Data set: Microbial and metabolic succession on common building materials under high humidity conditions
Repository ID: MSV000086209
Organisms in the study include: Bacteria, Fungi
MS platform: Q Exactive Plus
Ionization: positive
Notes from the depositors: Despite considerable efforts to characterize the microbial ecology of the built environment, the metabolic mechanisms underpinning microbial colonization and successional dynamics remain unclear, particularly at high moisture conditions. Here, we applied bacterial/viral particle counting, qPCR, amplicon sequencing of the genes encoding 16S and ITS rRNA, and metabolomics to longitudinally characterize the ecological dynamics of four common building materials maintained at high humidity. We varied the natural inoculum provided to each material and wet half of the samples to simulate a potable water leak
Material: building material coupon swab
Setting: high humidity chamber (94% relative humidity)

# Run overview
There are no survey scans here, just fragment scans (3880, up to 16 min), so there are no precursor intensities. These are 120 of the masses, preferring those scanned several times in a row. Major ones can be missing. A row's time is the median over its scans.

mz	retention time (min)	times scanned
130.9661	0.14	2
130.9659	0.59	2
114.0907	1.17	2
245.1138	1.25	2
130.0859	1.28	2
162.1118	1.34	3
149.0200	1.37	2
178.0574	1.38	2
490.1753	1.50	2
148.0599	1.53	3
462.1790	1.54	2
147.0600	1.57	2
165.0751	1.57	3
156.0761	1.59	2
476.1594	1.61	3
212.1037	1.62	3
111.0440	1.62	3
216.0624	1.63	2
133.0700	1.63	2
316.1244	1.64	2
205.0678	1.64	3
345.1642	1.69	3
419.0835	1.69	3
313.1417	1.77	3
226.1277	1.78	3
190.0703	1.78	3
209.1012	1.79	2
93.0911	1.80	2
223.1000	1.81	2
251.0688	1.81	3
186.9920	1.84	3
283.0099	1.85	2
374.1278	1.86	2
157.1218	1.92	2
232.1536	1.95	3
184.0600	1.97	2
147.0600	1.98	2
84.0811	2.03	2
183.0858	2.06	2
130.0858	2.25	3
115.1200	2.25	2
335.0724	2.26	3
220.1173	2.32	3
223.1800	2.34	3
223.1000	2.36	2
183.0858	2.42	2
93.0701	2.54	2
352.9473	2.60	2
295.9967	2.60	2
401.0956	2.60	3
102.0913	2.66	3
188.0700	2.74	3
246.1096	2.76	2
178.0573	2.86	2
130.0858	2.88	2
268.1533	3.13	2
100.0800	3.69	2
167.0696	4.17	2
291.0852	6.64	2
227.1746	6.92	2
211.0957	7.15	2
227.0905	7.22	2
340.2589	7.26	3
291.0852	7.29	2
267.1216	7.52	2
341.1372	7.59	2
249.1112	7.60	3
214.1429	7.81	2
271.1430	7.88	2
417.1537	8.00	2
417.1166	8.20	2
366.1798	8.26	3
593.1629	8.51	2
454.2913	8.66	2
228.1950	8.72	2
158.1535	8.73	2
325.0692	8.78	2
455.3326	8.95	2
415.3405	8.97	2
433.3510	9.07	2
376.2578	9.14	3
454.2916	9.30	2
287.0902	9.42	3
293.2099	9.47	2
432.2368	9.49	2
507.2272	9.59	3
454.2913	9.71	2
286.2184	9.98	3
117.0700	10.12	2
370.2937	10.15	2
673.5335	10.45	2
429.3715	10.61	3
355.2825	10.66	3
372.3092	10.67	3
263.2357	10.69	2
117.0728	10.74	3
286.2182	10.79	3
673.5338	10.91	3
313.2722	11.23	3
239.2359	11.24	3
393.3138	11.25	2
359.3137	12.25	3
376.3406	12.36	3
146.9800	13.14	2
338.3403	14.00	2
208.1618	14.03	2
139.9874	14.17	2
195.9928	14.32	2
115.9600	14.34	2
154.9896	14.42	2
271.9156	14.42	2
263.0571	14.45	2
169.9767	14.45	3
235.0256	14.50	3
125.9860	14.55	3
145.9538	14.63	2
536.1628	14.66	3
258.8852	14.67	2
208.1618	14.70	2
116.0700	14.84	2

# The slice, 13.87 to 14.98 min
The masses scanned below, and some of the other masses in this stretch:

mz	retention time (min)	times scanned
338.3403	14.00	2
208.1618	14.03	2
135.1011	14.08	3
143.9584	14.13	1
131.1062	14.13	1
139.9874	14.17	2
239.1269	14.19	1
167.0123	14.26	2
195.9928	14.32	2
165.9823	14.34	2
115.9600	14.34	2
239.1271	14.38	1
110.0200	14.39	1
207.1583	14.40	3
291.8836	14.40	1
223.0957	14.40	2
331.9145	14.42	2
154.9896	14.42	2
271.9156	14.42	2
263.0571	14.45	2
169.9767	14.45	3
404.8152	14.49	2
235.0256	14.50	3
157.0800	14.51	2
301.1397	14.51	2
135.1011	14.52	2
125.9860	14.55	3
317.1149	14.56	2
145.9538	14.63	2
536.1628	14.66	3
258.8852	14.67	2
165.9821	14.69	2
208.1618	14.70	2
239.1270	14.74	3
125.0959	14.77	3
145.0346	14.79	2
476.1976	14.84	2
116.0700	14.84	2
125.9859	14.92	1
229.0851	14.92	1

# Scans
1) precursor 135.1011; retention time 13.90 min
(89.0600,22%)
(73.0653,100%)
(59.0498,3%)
Composition C6H15O3+; not identified further. Estimated probability 1.00. Likely class: Organooxygen compounds.
Fragment ions: 73.0653 C4H9O+ (C2H6O2 lost); 89.0600 C4H9O2+ (C2H6O lost)

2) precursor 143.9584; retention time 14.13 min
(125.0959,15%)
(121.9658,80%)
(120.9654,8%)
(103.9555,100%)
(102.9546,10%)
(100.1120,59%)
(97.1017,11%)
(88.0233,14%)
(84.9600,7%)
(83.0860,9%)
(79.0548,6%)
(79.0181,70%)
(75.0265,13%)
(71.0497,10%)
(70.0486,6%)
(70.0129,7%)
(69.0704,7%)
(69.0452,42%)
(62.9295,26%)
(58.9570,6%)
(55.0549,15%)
Likely inorganic or metal-containing ion. A better scan would help confirm this. Estimated probability 0.78.

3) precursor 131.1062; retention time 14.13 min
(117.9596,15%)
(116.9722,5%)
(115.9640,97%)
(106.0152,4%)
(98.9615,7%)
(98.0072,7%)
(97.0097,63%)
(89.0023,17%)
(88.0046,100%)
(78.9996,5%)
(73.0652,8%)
Tentative composition C7H15O2+. Possibly formed in the source. Some main peaks are unassigned, so the spectrum may be mixed.

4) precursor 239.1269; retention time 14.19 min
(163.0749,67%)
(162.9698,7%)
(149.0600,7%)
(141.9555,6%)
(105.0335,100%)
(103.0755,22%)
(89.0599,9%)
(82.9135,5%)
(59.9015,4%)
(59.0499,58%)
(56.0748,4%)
C13H19O4+; most likely C13H18O4 as [M+H]+. No structure assigned. Estimated probability 0.98.
Chance of each structure for C13H18O4 [M+H]+: 2-[2-(2-methoxyethoxy)ethoxy]-1-phenylethanone, COCCOCCOCC(=O)c1ccccc1 14%; 1-(2-hydroxypropoxy)propan-2-yl benzoate, CC(O)COCC(C)OC(=O)c1ccccc1 9%; something else 77%
Fragment ions: 59.0499 C3H7O+; 89.0599 C4H9O2+; 103.0755 C5H11O2+; 105.0335 C7H5O+; 149.0600 C9H9O2+ (C4H10O2 lost); 163.0749 C10H11O2+ (C3H8O2 lost)

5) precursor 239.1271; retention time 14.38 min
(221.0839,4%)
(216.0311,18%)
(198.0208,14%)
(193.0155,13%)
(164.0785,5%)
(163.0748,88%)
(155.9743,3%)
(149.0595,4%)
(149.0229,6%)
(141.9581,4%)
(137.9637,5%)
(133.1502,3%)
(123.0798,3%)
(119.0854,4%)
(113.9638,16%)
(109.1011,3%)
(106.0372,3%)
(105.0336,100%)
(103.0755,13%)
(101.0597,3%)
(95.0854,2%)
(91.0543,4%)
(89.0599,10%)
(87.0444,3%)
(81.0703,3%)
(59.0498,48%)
C13H19O4+; most likely C13H18O4 as [M+H]+. No structure assigned. Estimated probability 0.96.
Chance of each structure for C13H18O4 [M+H]+: 2-[2-(2-methoxyethoxy)ethoxy]-1-phenylethanone, COCCOCCOCC(=O)c1ccccc1 14%; 1-(2-hydroxypropoxy)propan-2-yl benzoate, CC(O)COCC(C)OC(=O)c1ccccc1 9%; something else 77%
Fragment ions: 59.0498 C3H7O+; 89.0599 C4H9O2+; 103.0755 C5H11O2+; 105.0336 C7H5O+; 119.0854 C9H11+; 163.0748 C10H11O2+ (C3H8O2 lost)

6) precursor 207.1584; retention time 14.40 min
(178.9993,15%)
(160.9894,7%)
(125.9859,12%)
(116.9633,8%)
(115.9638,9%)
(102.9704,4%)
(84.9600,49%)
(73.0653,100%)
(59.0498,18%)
C10H23O4+; most likely C10H22O4 as [M+H]+. No structure assigned. Estimated probability 0.92. Likely class: Organooxygen compounds.
Chance of each structure for C10H22O4 [M+H]+: COCC(C)OCC(C)OCC(C)O 29%; 2-[2-(2-methoxypropoxy)propoxy]propan-1-ol, COC(C)COC(C)COC(C)CO 11%; 2-[1-(1-methoxypropan-2-yloxy)propan-2-yloxy]propan-1-ol, COCC(C)OCC(C)OC(C)CO 4%; 1-[1-(2-methoxypropoxy)propan-2-yloxy]propan-2-ol, COC(C)COCC(C)OCC(C)O 4%; something else 52%
Fragment ions: 59.0498 C3H7O+; 73.0653 C4H9O+

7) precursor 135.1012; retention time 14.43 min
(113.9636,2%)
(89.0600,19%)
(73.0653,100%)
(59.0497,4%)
Composition C6H15O3+; not identified further. Estimated probability 1.00. Likely class: Organooxygen compounds.
Fragment ions: 73.0653 C4H9O+ (C2H6O2 lost); 89.0600 C4H9O2+ (C2H6O lost)

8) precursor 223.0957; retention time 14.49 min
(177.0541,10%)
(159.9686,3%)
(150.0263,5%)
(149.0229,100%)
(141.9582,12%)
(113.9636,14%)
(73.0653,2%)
Best structure, with high confidence: Diethyl phthalate, CCOC(=O)c1ccccc1C(=O)OCC (C12H14O4, [M+H]+). Estimated probability 0.94. Likely class: Benzene and substituted derivatives.
Chance of each structure for C12H14O4 [M+H]+: Diethyl phthalate, CCOC(=O)c1ccccc1C(=O)OCC 94%; something else 6%
Fragment ions: 149.0229 C8H5O3+ (C4H10O lost); 177.0541 C10H9O3+ (C2H6O lost)

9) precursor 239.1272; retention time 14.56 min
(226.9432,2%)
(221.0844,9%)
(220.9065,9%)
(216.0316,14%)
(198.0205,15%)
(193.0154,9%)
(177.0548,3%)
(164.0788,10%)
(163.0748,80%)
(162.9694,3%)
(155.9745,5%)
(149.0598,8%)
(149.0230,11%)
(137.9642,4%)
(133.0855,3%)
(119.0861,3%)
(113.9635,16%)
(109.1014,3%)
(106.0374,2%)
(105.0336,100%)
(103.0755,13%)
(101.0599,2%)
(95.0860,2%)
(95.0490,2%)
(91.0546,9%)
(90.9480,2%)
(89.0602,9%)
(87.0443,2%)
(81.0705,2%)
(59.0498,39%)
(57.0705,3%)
C13H19O4+; most likely C13H18O4 as [M+H]+. No structure assigned. Estimated probability 0.95.
Chance of each structure for C13H18O4 [M+H]+: 2-[2-(2-methoxyethoxy)ethoxy]-1-phenylethanone, COCCOCCOCC(=O)c1ccccc1 14%; 1-(2-hydroxypropoxy)propan-2-yl benzoate, CC(O)COCC(C)OC(=O)c1ccccc1 9%; something else 77%
Fragment ions: 59.0498 C3H7O+; 89.0602 C4H9O2+; 91.0546 C7H7+; 103.0755 C5H11O2+; 105.0336 C7H5O+; 149.0598 C9H9O2+ (C4H10O2 lost); 163.0748 C10H11O2+ (C3H8O2 lost)

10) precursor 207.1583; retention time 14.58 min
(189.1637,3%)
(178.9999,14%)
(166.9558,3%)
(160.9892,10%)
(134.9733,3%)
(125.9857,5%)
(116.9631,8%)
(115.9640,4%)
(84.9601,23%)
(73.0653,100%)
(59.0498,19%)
C10H23O4+; most likely C10H22O4 as [M+H]+. No structure assigned. Estimated probability 0.98. Likely class: Organooxygen compounds.
Chance of each structure for C10H22O4 [M+H]+: COCC(C)OCC(C)OCC(C)O 19%; 2-[2-(2-methoxypropoxy)propoxy]propan-1-ol, COC(C)COC(C)COC(C)CO 4%; 1-[2-(2-methoxypropoxy)propoxy]propan-2-ol, COC(C)COC(C)COCC(C)O 3%; something else 74%
Fragment ions: 59.0498 C3H7O+; 73.0653 C4H9O+

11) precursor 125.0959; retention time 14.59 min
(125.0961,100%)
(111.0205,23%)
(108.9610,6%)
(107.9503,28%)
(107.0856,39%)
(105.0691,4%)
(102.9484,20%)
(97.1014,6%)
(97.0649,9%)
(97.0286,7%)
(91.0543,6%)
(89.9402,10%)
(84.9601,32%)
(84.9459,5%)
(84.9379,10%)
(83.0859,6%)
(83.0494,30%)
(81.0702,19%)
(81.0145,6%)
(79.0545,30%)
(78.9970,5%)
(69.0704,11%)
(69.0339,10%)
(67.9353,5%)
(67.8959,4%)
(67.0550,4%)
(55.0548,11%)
Composition C8H13O+; not identified further. Estimated probability 0.94.
Chance of each structure for C8H12O [M+H]+: 2,3-Dimethyl-2-cyclohexen-1-one, CC1=C(C)C(=O)CCC1 5%; 3-methylcyclohept-2-en-1-one, CC1=CC(=O)CCCC1 4%; 4,5,5-trimethylcyclopent-2-en-1-one, CC1C=CC(=O)C1(C)C 4%; something else 87%
Fragment ions: 55.0548 C4H7+ (C4H6O lost); 67.0550 C5H7+ (C3H6O lost); 69.0339 C4H5O+ (C4H8 lost); 69.0704 C5H9+ (C3H4O lost); 79.0545 C6H7+ (C2H6O lost); 81.0702 C6H9+ (C2H4O lost); 83.0494 C5H7O+ (C3H6 lost); 83.0859 C6H11+ (C2H2O lost); 91.0543 C7H7+; 97.0649 C6H9O+ (C2H4 lost); 97.1014 C7H13+ (CO lost); 107.0856 C8H11+ (H2O lost); 125.0961 C8H13O+ (precursor)

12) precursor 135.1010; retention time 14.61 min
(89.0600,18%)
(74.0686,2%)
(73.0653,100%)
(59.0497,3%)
Composition C6H15O3+; not identified further. Estimated probability 1.00. Likely class: Organooxygen compounds.
Fragment ions: 73.0653 C4H9O+ (C2H6O2 lost); 89.0600 C4H9O2+ (C2H6O lost)

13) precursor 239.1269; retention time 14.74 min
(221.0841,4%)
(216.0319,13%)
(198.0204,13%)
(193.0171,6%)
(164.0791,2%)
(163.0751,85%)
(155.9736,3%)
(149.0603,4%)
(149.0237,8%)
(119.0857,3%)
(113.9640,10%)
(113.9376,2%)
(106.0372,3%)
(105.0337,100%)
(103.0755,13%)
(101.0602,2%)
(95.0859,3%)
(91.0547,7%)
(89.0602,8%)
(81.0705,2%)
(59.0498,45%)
C13H19O4+; most likely C13H18O4 as [M+H]+. No structure assigned. Estimated probability 0.97.
Chance of each structure for C13H18O4 [M+H]+: 2-[2-(2-methoxyethoxy)ethoxy]-1-phenylethanone, COCCOCCOCC(=O)c1ccccc1 14%; 1-(2-hydroxypropoxy)propan-2-yl benzoate, CC(O)COCC(C)OC(=O)c1ccccc1 9%; something else 77%
Fragment ions: 59.0498 C3H7O+; 89.0602 C4H9O2+; 91.0547 C7H7+; 103.0755 C5H11O2+; 105.0337 C7H5O+; 149.0603 C9H9O2+ (C4H10O2 lost); 163.0751 C10H11O2+ (C3H8O2 lost)

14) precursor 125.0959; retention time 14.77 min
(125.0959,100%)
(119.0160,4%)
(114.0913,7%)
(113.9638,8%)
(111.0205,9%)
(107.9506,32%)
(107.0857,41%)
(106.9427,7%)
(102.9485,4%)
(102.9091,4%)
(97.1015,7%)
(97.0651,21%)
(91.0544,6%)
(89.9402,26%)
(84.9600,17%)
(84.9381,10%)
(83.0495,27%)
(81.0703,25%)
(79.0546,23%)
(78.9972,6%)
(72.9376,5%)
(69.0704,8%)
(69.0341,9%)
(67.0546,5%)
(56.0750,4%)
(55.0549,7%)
Composition C8H13O+; not identified further. Estimated probability 0.99.
Fragment ions: 55.0549 C4H7+ (C4H6O lost); 67.0546 C5H7+ (C3H6O lost); 69.0341 C4H5O+ (C4H8 lost); 69.0704 C5H9+ (C3H4O lost); 79.0546 C6H7+ (C2H6O lost); 81.0703 C6H9+ (C2H4O lost); 83.0495 C5H7O+ (C3H6 lost); 91.0544 C7H7+; 97.0651 C6H9O+ (C2H4 lost); 97.1015 C7H13+ (CO lost); 107.0857 C8H11+ (H2O lost); 125.0959 C8H13O+ (precursor)

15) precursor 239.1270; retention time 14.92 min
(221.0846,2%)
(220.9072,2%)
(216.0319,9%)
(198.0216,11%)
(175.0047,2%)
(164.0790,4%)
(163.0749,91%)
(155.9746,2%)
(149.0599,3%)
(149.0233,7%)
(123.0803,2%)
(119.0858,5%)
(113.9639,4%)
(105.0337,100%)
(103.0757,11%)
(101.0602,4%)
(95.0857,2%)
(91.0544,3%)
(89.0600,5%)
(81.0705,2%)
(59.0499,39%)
C13H19O4+; most likely C13H18O4 as [M+H]+. No structure assigned. Estimated probability 0.98.
Chance of each structure for C13H18O4 [M+H]+: 2-[2-(2-methoxyethoxy)ethoxy]-1-phenylethanone, COCCOCCOCC(=O)c1ccccc1 14%; 1-(2-hydroxypropoxy)propan-2-yl benzoate, CC(O)COCC(C)OC(=O)c1ccccc1 9%; something else 77%
Fragment ions: 59.0499 C3H7O+; 89.0600 C4H9O2+; 103.0757 C5H11O2+; 105.0337 C7H5O+; 119.0858 C9H11+; 163.0749 C10H11O2+ (C3H8O2 lost)

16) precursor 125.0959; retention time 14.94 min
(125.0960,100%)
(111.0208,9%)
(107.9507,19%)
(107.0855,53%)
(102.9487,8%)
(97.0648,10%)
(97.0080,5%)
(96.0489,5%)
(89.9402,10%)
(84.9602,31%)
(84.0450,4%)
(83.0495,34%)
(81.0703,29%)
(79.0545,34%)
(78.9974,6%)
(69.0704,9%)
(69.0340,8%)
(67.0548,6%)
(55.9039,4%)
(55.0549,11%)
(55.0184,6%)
Composition C8H13O+; not identified further. Estimated probability 0.97.
Fragment ions: 55.0184 C3H3O+ (C5H10 lost); 55.0549 C4H7+ (C4H6O lost); 67.0548 C5H7+ (C3H6O lost); 69.0340 C4H5O+ (C4H8 lost); 69.0704 C5H9+ (C3H4O lost); 79.0545 C6H7+ (C2H6O lost); 81.0703 C6H9+ (C2H4O lost); 83.0495 C5H7O+ (C3H6 lost); 97.0648 C6H9O+ (C2H4 lost); 107.0855 C8H11+ (H2O lost); 125.0960 C8H13O+ (precursor)

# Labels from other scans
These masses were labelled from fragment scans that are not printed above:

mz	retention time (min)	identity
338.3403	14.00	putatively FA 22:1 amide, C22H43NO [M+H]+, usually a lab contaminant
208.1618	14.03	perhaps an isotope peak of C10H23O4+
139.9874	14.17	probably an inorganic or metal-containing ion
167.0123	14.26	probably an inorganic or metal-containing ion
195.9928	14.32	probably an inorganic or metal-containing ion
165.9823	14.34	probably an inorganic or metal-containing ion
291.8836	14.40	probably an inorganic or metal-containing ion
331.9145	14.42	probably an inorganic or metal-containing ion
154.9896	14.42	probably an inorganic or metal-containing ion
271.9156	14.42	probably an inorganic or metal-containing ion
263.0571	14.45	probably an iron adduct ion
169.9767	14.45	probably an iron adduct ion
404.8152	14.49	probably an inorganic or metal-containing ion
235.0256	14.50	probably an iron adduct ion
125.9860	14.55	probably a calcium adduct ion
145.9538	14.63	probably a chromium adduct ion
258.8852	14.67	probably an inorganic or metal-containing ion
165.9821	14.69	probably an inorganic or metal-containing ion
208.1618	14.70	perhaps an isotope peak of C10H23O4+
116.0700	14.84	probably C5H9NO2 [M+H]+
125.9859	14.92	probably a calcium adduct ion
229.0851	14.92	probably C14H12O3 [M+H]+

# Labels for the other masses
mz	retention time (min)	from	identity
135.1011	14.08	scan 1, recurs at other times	C6H15O3+ (perhaps background, or a peak's tail)
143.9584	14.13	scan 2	probably an inorganic or metal-containing ion
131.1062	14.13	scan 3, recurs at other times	tentatively C7H15O2+ (the spectrum may be mixed) (perhaps background, or a peak's tail)
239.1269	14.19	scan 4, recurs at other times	probably C13H18O4 [M+H]+ (perhaps background, or a peak's tail)
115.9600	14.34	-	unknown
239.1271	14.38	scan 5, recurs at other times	probably C13H18O4 [M+H]+ (perhaps background, or a peak's tail)
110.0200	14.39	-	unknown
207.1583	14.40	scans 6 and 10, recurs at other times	probably C10H22O4 [M+H]+ (perhaps background, or a peak's tail)
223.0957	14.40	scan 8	Diethyl phthalate, C12H14O4 [M+H]+, usually a lab contaminant
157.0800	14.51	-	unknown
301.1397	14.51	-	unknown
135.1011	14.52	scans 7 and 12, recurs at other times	C6H15O3+ (perhaps background, or a peak's tail)
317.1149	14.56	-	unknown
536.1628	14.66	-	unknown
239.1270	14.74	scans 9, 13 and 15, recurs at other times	probably C13H18O4 [M+H]+ (perhaps background, or a peak's tail)
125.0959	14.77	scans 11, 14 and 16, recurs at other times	C8H13O+ (perhaps background, or a peak's tail)
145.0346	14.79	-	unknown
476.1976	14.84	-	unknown